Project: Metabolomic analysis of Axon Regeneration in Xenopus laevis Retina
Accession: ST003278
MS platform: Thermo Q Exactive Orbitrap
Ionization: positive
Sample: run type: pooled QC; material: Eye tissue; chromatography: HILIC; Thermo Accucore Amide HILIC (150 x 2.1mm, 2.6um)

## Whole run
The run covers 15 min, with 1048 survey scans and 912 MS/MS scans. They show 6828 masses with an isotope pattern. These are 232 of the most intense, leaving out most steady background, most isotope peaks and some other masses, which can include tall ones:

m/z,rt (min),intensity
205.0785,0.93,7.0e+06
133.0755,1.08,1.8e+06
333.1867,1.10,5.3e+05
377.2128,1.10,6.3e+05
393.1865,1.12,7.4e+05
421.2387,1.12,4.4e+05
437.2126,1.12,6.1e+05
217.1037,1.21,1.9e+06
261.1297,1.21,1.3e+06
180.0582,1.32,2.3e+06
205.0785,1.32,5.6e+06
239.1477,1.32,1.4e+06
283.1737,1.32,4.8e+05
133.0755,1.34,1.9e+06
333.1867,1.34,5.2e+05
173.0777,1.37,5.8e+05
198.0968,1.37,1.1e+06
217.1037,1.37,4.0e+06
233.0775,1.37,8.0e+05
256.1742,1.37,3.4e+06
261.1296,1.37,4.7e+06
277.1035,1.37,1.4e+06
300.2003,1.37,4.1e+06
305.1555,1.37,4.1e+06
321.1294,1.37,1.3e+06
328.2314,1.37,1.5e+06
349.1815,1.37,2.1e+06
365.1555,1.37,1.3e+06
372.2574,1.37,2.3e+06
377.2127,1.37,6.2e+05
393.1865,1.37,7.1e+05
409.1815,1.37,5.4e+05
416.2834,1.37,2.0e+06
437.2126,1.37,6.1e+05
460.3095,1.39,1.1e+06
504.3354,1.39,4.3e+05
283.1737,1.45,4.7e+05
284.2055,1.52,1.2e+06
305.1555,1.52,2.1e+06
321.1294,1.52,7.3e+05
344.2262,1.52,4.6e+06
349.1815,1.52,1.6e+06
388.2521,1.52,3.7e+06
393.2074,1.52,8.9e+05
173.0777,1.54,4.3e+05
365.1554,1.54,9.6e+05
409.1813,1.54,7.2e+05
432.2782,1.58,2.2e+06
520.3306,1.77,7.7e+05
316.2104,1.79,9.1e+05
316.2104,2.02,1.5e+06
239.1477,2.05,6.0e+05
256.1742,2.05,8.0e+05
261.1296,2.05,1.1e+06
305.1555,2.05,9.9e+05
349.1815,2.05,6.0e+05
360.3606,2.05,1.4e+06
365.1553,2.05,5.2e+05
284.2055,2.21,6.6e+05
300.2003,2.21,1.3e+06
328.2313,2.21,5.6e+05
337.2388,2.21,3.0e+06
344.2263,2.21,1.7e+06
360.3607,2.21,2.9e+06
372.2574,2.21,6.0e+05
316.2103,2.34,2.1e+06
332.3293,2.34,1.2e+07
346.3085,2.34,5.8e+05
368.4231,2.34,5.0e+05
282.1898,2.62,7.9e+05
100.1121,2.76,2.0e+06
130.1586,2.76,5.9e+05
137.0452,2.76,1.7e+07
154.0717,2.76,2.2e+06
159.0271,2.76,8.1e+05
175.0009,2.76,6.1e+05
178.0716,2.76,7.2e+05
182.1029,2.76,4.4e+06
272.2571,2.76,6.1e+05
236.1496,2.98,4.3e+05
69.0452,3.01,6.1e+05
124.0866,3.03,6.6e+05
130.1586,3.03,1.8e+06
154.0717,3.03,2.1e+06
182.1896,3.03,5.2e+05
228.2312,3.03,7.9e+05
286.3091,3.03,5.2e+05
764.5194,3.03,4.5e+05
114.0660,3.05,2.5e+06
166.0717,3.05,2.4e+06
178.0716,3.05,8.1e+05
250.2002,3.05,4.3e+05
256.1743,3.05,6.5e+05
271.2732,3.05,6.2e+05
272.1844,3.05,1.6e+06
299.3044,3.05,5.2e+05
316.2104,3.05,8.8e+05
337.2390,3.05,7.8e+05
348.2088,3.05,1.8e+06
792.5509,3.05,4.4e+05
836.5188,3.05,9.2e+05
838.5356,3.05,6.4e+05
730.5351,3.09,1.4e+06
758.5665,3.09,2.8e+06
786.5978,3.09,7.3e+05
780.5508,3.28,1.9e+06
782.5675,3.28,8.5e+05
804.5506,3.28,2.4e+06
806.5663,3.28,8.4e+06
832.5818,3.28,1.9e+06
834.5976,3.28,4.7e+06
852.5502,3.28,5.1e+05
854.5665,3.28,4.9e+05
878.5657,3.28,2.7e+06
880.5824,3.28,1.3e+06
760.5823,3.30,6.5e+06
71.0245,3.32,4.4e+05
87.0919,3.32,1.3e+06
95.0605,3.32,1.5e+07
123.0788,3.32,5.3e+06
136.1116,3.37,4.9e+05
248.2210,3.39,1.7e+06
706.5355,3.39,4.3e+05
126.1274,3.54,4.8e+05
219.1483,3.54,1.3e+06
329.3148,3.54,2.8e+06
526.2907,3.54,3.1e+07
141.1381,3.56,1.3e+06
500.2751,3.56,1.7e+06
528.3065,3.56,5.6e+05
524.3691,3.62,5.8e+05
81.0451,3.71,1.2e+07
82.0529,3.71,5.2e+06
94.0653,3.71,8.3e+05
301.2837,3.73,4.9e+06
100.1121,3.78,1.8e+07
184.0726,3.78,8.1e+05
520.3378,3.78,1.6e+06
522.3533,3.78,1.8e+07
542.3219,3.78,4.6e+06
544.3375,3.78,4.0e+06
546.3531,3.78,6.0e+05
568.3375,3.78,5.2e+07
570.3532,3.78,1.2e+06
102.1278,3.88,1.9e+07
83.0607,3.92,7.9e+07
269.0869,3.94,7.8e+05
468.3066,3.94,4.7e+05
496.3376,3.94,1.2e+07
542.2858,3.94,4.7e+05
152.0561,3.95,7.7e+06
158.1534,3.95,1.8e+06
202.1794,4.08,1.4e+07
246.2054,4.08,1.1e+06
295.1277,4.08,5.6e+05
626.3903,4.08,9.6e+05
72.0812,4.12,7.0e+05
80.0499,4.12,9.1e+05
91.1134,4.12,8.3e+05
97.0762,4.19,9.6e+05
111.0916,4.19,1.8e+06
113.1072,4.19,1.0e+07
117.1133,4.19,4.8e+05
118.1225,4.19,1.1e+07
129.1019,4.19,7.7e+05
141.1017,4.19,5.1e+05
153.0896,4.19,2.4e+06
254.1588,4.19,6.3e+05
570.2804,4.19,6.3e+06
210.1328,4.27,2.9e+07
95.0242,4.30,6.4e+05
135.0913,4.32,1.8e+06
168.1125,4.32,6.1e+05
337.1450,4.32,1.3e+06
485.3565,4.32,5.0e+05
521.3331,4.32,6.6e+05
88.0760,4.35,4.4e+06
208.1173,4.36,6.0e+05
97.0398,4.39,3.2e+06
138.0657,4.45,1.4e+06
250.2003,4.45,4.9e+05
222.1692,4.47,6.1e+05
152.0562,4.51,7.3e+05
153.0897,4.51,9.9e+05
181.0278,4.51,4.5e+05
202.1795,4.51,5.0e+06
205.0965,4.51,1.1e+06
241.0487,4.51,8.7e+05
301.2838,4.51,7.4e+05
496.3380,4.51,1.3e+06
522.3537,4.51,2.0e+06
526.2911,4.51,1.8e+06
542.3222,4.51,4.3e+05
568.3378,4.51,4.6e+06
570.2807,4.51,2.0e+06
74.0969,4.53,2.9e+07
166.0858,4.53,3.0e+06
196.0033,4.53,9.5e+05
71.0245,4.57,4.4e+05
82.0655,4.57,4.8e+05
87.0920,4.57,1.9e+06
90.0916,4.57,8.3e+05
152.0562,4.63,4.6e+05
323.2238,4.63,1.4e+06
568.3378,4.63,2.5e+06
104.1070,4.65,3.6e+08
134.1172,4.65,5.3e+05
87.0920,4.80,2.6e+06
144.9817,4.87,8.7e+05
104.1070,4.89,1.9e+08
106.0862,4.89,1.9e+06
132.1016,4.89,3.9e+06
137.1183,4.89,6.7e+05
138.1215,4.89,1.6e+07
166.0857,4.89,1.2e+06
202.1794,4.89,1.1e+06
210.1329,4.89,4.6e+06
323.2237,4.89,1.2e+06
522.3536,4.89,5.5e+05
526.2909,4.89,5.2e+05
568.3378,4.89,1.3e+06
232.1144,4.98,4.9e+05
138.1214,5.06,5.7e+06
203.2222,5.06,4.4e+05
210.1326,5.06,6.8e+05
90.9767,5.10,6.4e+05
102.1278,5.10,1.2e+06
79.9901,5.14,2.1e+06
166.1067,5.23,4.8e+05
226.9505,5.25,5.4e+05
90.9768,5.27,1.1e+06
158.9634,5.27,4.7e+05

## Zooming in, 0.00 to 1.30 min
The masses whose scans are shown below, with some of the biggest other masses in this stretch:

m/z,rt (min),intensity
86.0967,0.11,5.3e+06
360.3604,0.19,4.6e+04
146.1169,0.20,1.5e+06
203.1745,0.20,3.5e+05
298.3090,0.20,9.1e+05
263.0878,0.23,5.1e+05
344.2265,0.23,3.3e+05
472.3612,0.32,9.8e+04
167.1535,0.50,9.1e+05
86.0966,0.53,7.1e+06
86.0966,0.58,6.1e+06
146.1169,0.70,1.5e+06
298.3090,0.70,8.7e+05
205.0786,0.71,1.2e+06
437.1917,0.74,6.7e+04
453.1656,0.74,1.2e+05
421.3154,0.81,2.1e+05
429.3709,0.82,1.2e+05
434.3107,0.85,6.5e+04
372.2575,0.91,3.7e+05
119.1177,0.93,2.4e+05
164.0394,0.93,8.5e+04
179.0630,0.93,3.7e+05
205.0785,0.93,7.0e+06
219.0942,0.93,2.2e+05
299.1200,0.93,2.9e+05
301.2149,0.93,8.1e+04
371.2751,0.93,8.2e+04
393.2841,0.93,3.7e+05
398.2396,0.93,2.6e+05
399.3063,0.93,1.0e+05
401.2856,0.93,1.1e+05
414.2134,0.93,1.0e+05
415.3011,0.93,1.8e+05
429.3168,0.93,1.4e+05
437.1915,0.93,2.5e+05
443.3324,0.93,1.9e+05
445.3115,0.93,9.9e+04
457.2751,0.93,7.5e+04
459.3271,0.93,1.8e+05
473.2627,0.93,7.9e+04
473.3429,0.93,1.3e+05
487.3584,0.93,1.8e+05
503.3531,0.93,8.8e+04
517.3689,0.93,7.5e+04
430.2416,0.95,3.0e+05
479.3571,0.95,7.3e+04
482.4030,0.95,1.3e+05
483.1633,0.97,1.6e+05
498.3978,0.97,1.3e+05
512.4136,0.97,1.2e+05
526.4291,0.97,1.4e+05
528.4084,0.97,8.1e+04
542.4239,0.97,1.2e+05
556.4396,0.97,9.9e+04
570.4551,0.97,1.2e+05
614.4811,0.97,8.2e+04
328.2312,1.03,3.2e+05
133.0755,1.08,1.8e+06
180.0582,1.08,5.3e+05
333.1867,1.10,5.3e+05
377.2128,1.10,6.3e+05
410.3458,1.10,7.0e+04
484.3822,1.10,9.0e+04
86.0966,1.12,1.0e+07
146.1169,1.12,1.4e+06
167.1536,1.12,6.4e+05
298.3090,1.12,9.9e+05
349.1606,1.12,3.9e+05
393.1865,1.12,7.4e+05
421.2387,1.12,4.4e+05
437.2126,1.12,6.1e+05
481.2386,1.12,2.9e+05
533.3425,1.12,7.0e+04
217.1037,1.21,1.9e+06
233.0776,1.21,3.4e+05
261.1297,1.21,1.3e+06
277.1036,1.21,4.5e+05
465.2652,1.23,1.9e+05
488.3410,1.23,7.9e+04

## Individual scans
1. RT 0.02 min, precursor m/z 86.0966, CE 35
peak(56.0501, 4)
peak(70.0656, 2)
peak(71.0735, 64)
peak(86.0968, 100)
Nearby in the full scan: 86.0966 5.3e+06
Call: Best ion formula, uncertain: C5H12N+.
Peaks: 56.0501 C3H6N+; 86.0968 precursor
Possible structures (probability): n,n,n-trimethylethenaminium, C=C[N+](C)(C)C as [M]+ 0.17; diethyl(methanidylidene)azanium, [CH-]=[N+](CC)CC as [M+H]+ 0.07; N-ethenyl-N-methylethanamine, C=CN(C)CC as [M+H]+ 0.03; not listed 0.73

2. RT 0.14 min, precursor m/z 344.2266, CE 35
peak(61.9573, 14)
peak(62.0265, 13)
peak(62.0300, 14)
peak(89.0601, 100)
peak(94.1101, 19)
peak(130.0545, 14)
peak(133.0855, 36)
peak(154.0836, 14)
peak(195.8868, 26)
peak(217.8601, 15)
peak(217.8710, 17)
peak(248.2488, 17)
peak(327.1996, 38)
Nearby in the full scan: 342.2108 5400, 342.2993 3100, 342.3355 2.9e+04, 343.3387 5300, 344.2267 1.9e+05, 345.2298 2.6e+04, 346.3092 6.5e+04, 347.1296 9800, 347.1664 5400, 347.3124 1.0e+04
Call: Tentatively heptaethylene glycol, OCCOCCOCCOCCOCCOCCOCCO (C14H30O8, [M+NH4]+).

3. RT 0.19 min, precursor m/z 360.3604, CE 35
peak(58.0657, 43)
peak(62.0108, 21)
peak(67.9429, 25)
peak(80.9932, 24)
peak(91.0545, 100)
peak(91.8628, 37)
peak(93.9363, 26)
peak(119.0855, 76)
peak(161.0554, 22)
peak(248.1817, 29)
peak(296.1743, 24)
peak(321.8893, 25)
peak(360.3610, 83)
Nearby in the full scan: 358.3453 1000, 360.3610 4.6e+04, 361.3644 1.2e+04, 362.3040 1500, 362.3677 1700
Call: Composition C25H46N+; not identified further. A better scan would help confirm this.

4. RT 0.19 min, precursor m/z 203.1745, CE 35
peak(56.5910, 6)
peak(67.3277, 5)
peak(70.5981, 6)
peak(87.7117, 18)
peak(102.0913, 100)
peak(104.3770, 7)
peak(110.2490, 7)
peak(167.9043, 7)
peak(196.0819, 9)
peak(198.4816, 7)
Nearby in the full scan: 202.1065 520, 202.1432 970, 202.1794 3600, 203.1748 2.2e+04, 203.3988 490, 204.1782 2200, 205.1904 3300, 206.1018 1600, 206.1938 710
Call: Best ion formula, uncertain: C10H23N2O2+.
Peaks: 102.0913 C5H12NO+

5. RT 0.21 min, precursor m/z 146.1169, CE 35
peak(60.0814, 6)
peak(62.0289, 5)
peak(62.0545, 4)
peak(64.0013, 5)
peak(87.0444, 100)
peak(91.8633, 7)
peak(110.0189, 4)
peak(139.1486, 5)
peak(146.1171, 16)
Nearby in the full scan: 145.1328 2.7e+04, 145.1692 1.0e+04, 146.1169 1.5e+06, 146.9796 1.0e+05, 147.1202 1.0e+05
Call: Tentatively Acetylcholine, CC(=O)OCC[N+](C)(C)C (C7H16NO2, [M]+). A better scan would help confirm this.
Peaks: 60.0814 C3H10N+; 87.0444 C4H7O2+; 146.1171 precursor
Possible structures for C7H16NO2 [M]+ (probability): Acetylcholine, CC(=O)OCC[N+](C)(C)C 0.66; Deoxycarnitine, C[N+](C)(C)CCCC(=O)O 0.05; not listed 0.29

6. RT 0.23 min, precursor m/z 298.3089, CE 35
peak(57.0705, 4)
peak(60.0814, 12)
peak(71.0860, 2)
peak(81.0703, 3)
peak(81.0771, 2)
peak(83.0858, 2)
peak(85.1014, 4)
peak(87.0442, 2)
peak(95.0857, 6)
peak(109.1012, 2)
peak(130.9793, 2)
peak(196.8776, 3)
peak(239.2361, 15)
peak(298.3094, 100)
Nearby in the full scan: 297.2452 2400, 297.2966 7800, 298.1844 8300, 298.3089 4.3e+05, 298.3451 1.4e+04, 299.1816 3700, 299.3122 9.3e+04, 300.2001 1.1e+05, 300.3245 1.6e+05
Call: Ion C19H40NO+, likely [M]+ of C19H40NO; structure open.
Peaks: 57.0705 C4H9+; 60.0814 C3H10N+; 71.0860 C5H11+; 81.0703 C6H9+; 83.0858 C6H11+; 85.1014 C6H13+; 95.0857 C7H11+; 109.1012 C8H13+; 239.2361 C16H31O+; 298.3094 precursor
Possible structures for C19H40NO [M]+ (probability): CCCCCCCCCCCCC(=O)CCC[N+](C)(C)C (in silico) 0.15; trimethyl(5-oxohexadecyl)azanium, CCCCCCCCCCCC(=O)CCCC[N+](C)(C)C 0.05; not listed 0.80

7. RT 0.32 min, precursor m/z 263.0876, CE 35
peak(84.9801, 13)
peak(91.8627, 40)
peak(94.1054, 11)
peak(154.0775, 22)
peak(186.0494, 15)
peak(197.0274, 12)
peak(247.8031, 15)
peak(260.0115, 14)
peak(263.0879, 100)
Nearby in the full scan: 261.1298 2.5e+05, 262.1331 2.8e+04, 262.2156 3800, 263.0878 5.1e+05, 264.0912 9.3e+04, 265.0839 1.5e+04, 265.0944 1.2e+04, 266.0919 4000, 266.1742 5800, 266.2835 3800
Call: Best ion formula, uncertain: C18H15S+. A better scan would help confirm this.

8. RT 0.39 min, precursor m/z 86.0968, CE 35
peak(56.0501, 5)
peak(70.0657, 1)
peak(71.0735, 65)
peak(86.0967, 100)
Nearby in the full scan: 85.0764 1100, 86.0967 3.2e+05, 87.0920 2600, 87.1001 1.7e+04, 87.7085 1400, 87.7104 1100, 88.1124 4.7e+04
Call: Best ion formula, uncertain: C5H12N+.
Peaks: 56.0501 C3H6N+; 86.0967 precursor
Possible structures (probability): n,n,n-trimethylethenaminium, C=C[N+](C)(C)C as [M]+ 0.17; diethyl(methanidylidene)azanium, [CH-]=[N+](CC)CC as [M+H]+ 0.07; N-ethenyl-N-methylethanamine, C=CN(C)CC as [M+H]+ 0.03; not listed 0.73

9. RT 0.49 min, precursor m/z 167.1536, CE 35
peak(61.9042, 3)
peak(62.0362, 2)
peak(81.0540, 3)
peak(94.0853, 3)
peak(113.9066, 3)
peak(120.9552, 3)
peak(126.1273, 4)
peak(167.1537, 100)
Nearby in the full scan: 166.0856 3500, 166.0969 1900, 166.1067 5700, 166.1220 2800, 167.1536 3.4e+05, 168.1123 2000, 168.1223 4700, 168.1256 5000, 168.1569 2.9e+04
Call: Best ion formula, uncertain: C10H19N2+.

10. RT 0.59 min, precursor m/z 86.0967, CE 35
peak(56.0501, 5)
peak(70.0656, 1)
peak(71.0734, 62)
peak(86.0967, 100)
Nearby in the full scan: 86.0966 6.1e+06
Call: Best ion formula, uncertain: C5H12N+.
Peaks: 56.0501 C3H6N+; 86.0967 precursor
Possible structures (probability): n,n,n-trimethylethenaminium, C=C[N+](C)(C)C as [M]+ 0.17; diethyl(methanidylidene)azanium, [CH-]=[N+](CC)CC as [M+H]+ 0.07; N-ethenyl-N-methylethanamine, C=CN(C)CC as [M+H]+ 0.03; not listed 0.73

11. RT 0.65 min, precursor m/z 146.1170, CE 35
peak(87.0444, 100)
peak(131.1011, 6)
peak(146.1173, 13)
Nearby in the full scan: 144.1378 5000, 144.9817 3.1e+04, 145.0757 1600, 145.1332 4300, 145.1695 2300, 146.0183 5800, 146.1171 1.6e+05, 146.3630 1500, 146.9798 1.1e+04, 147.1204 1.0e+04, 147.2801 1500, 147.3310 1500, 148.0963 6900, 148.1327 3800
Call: Tentatively Acetylcholine, CC(=O)OCC[N+](C)(C)C (C7H16NO2, [M]+). Class: Organonitrogen compounds. A better scan would help confirm this.
Peaks: 87.0444 C4H7O2+; 146.1173 precursor
Possible structures for C7H16NO2 [M]+ (probability): Acetylcholine, CC(=O)OCC[N+](C)(C)C 0.66; Deoxycarnitine, C[N+](C)(C)CCCC(=O)O 0.05; not listed 0.29

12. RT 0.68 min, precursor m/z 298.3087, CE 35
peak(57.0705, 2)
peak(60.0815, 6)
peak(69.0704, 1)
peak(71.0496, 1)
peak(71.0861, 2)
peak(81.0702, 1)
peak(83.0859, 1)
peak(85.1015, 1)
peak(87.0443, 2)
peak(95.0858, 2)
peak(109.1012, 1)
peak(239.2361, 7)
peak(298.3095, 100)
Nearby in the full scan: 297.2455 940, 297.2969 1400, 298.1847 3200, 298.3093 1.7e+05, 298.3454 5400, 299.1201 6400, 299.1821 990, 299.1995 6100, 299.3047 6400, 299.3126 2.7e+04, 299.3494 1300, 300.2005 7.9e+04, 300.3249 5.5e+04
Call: Ion C19H40NO+, likely [M]+ of C19H40NO; structure open.
Peaks: 57.0705 C4H9+; 60.0815 C3H10N+; 69.0704 C5H9+; 71.0496 C4H7O+; 71.0861 C5H11+; 81.0702 C6H9+; 83.0859 C6H11+; 85.1015 C6H13+; 95.0858 C7H11+; 109.1012 C8H13+; 239.2361 C16H31O+; 298.3095 precursor
Possible structures for C19H40NO [M]+ (probability): CCCCCCCCCCCCC(=O)CCC[N+](C)(C)C (in silico) 0.15; trimethyl(5-oxohexadecyl)azanium, CCCCCCCCCCCC(=O)CCCC[N+](C)(C)C 0.05; not listed 0.80

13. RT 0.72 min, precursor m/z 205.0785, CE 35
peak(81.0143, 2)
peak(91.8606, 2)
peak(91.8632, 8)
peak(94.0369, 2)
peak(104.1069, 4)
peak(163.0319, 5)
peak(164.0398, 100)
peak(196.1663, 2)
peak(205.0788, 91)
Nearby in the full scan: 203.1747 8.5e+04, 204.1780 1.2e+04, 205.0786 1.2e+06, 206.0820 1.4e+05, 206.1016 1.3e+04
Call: Ion C11H13N2S+, likely [M+H]+ of C11H12N2S; structure open. A better scan would help confirm this.
Peaks: 163.0319 C8H7N2S+; 164.0398 C8H8N2S+•; 205.0788 precursor
Possible structures for C11H12N2S [M+H]+ (probability): 1-methyl-2-prop-2-enylsulfanylbenzimidazole, C=CCSc1nc2ccccc2n1C 0.19; not listed 0.81

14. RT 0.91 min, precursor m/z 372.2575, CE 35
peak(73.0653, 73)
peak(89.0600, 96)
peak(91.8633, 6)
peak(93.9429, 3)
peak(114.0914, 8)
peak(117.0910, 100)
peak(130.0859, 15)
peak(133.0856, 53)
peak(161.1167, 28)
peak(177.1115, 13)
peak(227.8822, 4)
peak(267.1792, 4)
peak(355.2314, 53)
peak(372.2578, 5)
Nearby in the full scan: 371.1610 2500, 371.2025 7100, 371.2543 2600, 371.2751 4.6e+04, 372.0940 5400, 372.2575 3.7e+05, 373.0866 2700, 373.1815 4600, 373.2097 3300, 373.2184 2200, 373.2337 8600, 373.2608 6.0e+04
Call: [M+NH4]+ of C16H34O8, probably CCOCCOCCOCCOCCOCCOCCOCCO. Class: Organooxygen compounds.
Peaks: 73.0653 C4H9O+; 89.0600 C4H9O2+; 117.0910 C6H13O2+; 133.0856 C6H13O3+; 161.1167 C8H17O3+; 177.1115 C8H17O4+; 355.2314 C16H35O8+; 372.2578 precursor
Possible structures for C16H34O8 [M+NH4]+ (probability): CCOCCOCCOCCOCCOCCOCCOCCO 0.72; not listed 0.28

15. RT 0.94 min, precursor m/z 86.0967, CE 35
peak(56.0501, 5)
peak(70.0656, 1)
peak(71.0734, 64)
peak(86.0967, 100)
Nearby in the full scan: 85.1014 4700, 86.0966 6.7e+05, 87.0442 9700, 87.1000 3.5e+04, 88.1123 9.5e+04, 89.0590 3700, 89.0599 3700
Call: Best ion formula, uncertain: C5H12N+.
Peaks: 56.0501 C3H6N+; 86.0967 precursor
Possible structures (probability): n,n,n-trimethylethenaminium, C=C[N+](C)(C)C as [M]+ 0.17; diethyl(methanidylidene)azanium, [CH-]=[N+](CC)CC as [M+H]+ 0.07; N-ethenyl-N-methylethanamine, C=CN(C)CC as [M+H]+ 0.03; not listed 0.73

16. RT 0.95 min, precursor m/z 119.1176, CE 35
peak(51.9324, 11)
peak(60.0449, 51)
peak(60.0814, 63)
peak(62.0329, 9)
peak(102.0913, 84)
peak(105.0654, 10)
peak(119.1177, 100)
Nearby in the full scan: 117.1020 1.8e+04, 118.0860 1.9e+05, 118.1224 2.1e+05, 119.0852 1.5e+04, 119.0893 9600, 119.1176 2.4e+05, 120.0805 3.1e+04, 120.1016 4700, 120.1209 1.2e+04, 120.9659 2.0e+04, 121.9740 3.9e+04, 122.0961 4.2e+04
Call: Ion C5H15N2O+, likely [M+H]+ of C5H14N2O; structure open.
Peaks: 60.0449 C2H6NO+; 60.0814 C3H10N+; 102.0913 C5H12NO+; 119.1177 precursor

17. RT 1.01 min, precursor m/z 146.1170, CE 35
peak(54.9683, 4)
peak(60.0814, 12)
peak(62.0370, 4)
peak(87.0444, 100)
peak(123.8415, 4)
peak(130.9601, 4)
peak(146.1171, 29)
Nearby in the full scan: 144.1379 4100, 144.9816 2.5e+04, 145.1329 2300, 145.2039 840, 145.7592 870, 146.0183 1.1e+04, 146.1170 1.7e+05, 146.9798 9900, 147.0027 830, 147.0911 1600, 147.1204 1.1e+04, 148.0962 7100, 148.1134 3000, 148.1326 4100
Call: Tentatively Acetylcholine, CC(=O)OCC[N+](C)(C)C or a related isomer (C7H16NO2, [M]+).
Peaks: 60.0814 C3H10N+; 87.0444 C4H7O2+; 146.1171 precursor
Possible structures for C7H16NO2 [M]+ (probability): Acetylcholine, CC(=O)OCC[N+](C)(C)C 0.39; not listed 0.61

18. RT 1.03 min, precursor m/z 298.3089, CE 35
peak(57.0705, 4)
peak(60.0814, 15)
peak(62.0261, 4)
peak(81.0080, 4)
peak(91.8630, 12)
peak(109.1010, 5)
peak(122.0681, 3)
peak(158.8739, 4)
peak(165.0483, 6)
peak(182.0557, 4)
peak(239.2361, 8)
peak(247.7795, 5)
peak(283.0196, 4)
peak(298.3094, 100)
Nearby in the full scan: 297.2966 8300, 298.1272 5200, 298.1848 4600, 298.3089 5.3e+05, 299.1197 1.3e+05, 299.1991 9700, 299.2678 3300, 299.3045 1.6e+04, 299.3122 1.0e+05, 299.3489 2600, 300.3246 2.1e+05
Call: Best ion formula, uncertain: C19H40NO+.

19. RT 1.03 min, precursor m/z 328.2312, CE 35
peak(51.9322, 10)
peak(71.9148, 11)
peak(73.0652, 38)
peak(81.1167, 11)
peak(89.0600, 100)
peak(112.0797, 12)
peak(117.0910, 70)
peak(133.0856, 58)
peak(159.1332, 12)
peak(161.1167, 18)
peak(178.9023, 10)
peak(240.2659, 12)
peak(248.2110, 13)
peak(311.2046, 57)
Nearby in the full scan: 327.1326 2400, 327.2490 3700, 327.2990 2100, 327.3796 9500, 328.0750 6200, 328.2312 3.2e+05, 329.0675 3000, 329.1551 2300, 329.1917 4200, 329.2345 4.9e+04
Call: Fragments with one fitting formula: 117.0910 C6H13O2+, 89.0600 C4H9O2+. Formula: undetermined. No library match.

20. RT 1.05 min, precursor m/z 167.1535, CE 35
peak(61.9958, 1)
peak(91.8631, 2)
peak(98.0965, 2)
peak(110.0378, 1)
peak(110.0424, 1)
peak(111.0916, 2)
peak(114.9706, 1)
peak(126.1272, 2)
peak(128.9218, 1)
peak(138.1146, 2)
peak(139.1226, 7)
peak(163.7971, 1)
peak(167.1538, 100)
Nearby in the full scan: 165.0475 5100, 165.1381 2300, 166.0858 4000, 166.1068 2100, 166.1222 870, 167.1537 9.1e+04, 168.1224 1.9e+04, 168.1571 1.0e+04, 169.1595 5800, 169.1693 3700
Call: Best ion formula, uncertain: C10H19N2+. This spectrum alone may not be enough to confirm it.
Peaks: 98.0965 C6H12N+; 111.0916 C6H11N2+; 126.1272 C8H16N+; 139.1226 C8H15N2+; 167.1538 precursor

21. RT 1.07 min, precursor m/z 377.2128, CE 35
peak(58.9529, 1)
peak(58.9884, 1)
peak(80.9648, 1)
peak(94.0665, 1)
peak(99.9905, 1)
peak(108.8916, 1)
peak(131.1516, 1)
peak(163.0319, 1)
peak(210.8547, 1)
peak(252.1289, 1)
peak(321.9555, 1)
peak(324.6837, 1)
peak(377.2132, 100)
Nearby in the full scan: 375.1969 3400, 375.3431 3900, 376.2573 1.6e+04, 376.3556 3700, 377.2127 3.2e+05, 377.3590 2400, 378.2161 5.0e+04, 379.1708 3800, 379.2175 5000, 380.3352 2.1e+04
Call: Composition C16H34NaO8+; not identified further. Another ion of the same compound would help confirm this.

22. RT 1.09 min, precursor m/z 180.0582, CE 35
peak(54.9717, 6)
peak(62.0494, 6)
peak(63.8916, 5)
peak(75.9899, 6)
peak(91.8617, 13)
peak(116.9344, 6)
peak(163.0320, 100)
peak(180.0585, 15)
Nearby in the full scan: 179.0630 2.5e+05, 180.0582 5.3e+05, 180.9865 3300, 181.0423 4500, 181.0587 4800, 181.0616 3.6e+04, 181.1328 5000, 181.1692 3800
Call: Ion C8H10N3S+, likely [M+H]+ of C8H9N3S; structure open. A better scan would help confirm this.
Peaks: 163.0320 C8H7N2S+; 180.0585 precursor

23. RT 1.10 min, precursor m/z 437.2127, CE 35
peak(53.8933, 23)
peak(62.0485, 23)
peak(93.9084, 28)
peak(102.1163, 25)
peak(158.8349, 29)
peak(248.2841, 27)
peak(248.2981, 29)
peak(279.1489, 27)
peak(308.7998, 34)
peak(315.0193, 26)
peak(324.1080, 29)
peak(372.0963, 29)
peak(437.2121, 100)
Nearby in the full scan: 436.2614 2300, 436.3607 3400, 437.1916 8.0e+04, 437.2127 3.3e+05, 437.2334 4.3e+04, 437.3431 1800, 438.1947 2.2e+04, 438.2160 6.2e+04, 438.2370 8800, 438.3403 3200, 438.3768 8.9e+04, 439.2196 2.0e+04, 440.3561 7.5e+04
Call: Composition C18H38KO9+; not identified further. Another ion of the same compound would help confirm this. Much of the strong signal is not assigned to this ion.

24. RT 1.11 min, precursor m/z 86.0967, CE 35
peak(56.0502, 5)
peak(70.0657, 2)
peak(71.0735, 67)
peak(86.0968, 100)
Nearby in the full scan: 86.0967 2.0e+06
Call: Best ion formula, uncertain: C5H12N+.
Peaks: 56.0502 C3H6N+; 86.0968 precursor
Possible structures (probability): n,n,n-trimethylethenaminium, C=C[N+](C)(C)C as [M]+ 0.17; diethyl(methanidylidene)azanium, [CH-]=[N+](CC)CC as [M+H]+ 0.07; N-ethenyl-N-methylethanamine, C=CN(C)CC as [M+H]+ 0.03; not listed 0.73

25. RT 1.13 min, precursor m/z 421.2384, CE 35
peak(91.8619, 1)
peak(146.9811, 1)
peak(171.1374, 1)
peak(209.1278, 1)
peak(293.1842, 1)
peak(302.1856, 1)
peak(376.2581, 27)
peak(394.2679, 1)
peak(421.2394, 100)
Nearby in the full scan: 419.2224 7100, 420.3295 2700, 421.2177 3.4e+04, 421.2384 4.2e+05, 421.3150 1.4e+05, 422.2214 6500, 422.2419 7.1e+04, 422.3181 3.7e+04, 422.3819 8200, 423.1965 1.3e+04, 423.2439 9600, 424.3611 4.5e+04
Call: Best ion formula, uncertain: C18H38NaO9+. Another ion of the same compound would help confirm this.

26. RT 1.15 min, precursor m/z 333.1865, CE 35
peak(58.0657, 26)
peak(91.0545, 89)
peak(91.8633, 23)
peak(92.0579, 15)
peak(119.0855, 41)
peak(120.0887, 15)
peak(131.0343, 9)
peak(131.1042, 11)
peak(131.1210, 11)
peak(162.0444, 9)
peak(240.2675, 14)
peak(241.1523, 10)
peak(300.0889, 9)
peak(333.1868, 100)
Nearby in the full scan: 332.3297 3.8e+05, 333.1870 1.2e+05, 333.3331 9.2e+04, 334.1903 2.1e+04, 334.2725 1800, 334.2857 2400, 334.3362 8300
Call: Fragments with one fitting formula: 119.0855 C9H11+, 91.0545 C7H7+. Formula: undetermined. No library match.

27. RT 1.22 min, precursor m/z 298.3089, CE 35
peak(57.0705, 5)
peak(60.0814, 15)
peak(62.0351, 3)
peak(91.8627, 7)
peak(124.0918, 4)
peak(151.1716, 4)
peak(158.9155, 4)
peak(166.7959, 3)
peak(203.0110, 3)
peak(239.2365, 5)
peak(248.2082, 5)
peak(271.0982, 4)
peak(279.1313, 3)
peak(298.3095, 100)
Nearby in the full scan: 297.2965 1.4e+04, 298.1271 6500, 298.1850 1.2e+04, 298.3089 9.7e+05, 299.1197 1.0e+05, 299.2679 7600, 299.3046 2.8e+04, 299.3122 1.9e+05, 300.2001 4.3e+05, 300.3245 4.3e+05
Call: Best ion formula, uncertain: C19H40NO+.

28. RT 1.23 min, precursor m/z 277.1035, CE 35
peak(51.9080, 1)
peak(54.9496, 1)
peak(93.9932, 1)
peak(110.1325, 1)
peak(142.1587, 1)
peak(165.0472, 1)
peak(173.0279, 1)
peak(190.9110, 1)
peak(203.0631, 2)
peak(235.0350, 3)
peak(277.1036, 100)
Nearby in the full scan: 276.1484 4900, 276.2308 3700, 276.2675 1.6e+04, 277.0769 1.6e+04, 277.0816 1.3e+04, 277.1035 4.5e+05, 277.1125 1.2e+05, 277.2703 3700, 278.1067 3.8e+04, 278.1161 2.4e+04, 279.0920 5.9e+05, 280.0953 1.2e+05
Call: Best ion formula, uncertain: C10H22KO6+. Another ion of the same compound would help confirm this.

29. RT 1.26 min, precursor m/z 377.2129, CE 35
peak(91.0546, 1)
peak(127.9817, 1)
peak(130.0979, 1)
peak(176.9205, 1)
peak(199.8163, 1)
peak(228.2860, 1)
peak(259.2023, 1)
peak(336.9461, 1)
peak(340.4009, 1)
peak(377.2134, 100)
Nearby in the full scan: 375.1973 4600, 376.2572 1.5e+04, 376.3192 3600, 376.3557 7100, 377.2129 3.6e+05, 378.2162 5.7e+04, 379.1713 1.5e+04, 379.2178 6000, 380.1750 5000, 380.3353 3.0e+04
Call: Composition C16H34NaO8+; not identified further. Another ion of the same compound would help confirm this.

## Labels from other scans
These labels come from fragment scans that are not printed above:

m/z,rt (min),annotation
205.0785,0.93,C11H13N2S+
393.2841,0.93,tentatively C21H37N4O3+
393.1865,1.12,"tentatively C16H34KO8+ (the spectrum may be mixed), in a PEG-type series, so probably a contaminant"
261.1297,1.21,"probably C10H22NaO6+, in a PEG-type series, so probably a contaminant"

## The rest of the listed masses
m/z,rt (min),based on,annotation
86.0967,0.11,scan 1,tentatively C5H12N+
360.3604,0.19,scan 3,probably C25H46N+
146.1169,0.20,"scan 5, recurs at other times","tentatively Acetylcholine, C7H16NO2 [M]+ (perhaps background, or a peak's tail)"
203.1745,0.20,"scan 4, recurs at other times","tentatively C10H23N2O2+ (perhaps background, or a peak's tail)"
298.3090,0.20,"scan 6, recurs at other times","probably C19H40NO [M]+ (perhaps background, or a peak's tail)"
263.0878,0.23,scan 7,tentatively C18H15S+
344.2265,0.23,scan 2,"tentatively heptaethylene glycol, C14H30O8 [M+NH4]+, usually a lab contaminant"
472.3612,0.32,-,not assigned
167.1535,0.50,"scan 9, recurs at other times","tentatively C10H19N2+ (perhaps background, or a peak's tail)"
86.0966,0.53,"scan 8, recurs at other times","tentatively C5H12N+ (perhaps background, or a peak's tail)"
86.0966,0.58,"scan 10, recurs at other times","tentatively C5H12N+ (perhaps background, or a peak's tail)"
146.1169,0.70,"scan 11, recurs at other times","tentatively Acetylcholine, C7H16NO2 [M]+ (perhaps background, or a peak's tail)"
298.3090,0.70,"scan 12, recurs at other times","probably C19H40NO [M]+ (perhaps background, or a peak's tail)"
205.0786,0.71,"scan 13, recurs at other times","probably C11H12N2S [M+H]+ (perhaps background, or a peak's tail)"
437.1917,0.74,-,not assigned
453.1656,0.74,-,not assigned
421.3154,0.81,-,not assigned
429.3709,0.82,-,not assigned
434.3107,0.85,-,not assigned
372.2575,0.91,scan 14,"likely CCOCCOCCOCCOCCOCCOCCOCCO, C16H34O8 [M+NH4]+, usually a lab contaminant"
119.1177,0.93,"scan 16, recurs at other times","probably C5H14N2O [M+H]+ (perhaps background, or a peak's tail)"
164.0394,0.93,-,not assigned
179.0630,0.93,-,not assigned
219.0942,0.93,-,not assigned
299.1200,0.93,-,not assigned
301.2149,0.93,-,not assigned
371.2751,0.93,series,"probably an ethoxylated polymer, in a series with steps of C2H4O"
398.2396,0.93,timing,probably [M+Na]+ of the molecule that gives 393.2841 (tentatively C21H33N3O3)
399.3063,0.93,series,"probably an ethoxylated polymer, in a series with steps of C2H4O"
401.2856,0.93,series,"probably an ethoxylated polymer, in a series with steps of C2H4O"
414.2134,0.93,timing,probably [M+K]+ of the molecule that gives 393.2841 (tentatively C21H33N3O3)
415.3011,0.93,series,"probably an ethoxylated polymer, in a series with steps of C2H4O"
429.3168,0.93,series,"probably an ethoxylated polymer, in a series with steps of C2H4O"
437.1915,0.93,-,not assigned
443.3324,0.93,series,"probably an ethoxylated polymer, in a series with steps of C2H4O"
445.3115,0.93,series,"probably an ethoxylated polymer, in a series with steps of C2H4O"
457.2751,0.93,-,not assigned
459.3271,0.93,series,"probably an ethoxylated polymer, in a series with steps of C2H4O"
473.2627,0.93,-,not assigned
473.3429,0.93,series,"probably an ethoxylated polymer, in a series with steps of C2H4O"
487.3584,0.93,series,"probably an ethoxylated polymer, in a series with steps of C2H4O"
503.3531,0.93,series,"probably an ethoxylated polymer, in a series with steps of C2H4O"
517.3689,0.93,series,"probably an ethoxylated polymer, in a series with steps of C2H4O"
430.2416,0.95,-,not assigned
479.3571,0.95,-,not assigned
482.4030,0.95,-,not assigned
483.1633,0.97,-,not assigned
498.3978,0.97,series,"probably an ethoxylated polymer, in a series with steps of C2H4O"
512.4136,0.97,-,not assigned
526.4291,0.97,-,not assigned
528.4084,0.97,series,"probably an ethoxylated polymer, in a series with steps of C2H4O"
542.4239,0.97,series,"probably an ethoxylated polymer, in a series with steps of C2H4O"
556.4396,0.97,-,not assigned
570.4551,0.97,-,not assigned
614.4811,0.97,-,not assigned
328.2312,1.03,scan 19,not assigned
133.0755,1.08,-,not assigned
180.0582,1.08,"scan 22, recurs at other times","probably C8H9N3S [M+H]+ (perhaps background, or a peak's tail)"
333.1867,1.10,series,"probably an ethoxylated polymer, in a series with steps of C2H4O"
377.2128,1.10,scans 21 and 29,"probably C16H34NaO8+, in a PEG-type series, so probably a contaminant"
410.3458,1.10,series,"probably an ethoxylated polymer, in a series with steps of C2H4O"
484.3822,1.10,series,"probably an ethoxylated polymer, in a series with steps of C2H4O"
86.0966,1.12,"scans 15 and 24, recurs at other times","tentatively C5H12N+ (perhaps background, or a peak's tail)"
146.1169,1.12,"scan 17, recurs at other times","tentatively Acetylcholine or an isomer, C7H16NO2 [M]+ (perhaps background, or a peak's tail)"
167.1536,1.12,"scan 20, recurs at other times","tentatively C10H19N2+ (perhaps background, or a peak's tail)"
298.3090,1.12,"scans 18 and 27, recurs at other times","tentatively C19H40NO+ (perhaps background, or a peak's tail)"
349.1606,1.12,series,"probably an ethoxylated polymer, in a series with steps of C2H4O"
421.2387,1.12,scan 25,"tentatively C18H38NaO9+, in a PEG-type series, so probably a contaminant"
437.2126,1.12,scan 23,"probably C18H38KO9+ (the spectrum may be mixed), in a PEG-type series, so probably a contaminant"
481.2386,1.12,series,"probably an ethoxylated polymer, in a series with steps of C2H4O"
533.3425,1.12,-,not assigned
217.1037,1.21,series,"probably an ethoxylated polymer, in a series with steps of C2H4O"
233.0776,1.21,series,"probably an ethoxylated polymer, in a series with steps of C2H4O"
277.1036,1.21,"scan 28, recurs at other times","tentatively C10H22KO6+ (perhaps background, or a peak's tail)"
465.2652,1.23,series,"probably an ethoxylated polymer, in a series with steps of C2H4O"
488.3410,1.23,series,"probably an ethoxylated polymer, in a series with steps of C2H4O"

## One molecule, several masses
- At 0.93 min, 3 masses probably come from one molecule, C21H33N3O3: 393.2841 [M+NH4]+, 398.2396 [M+Na]+ and 414.2134 [M+K]+.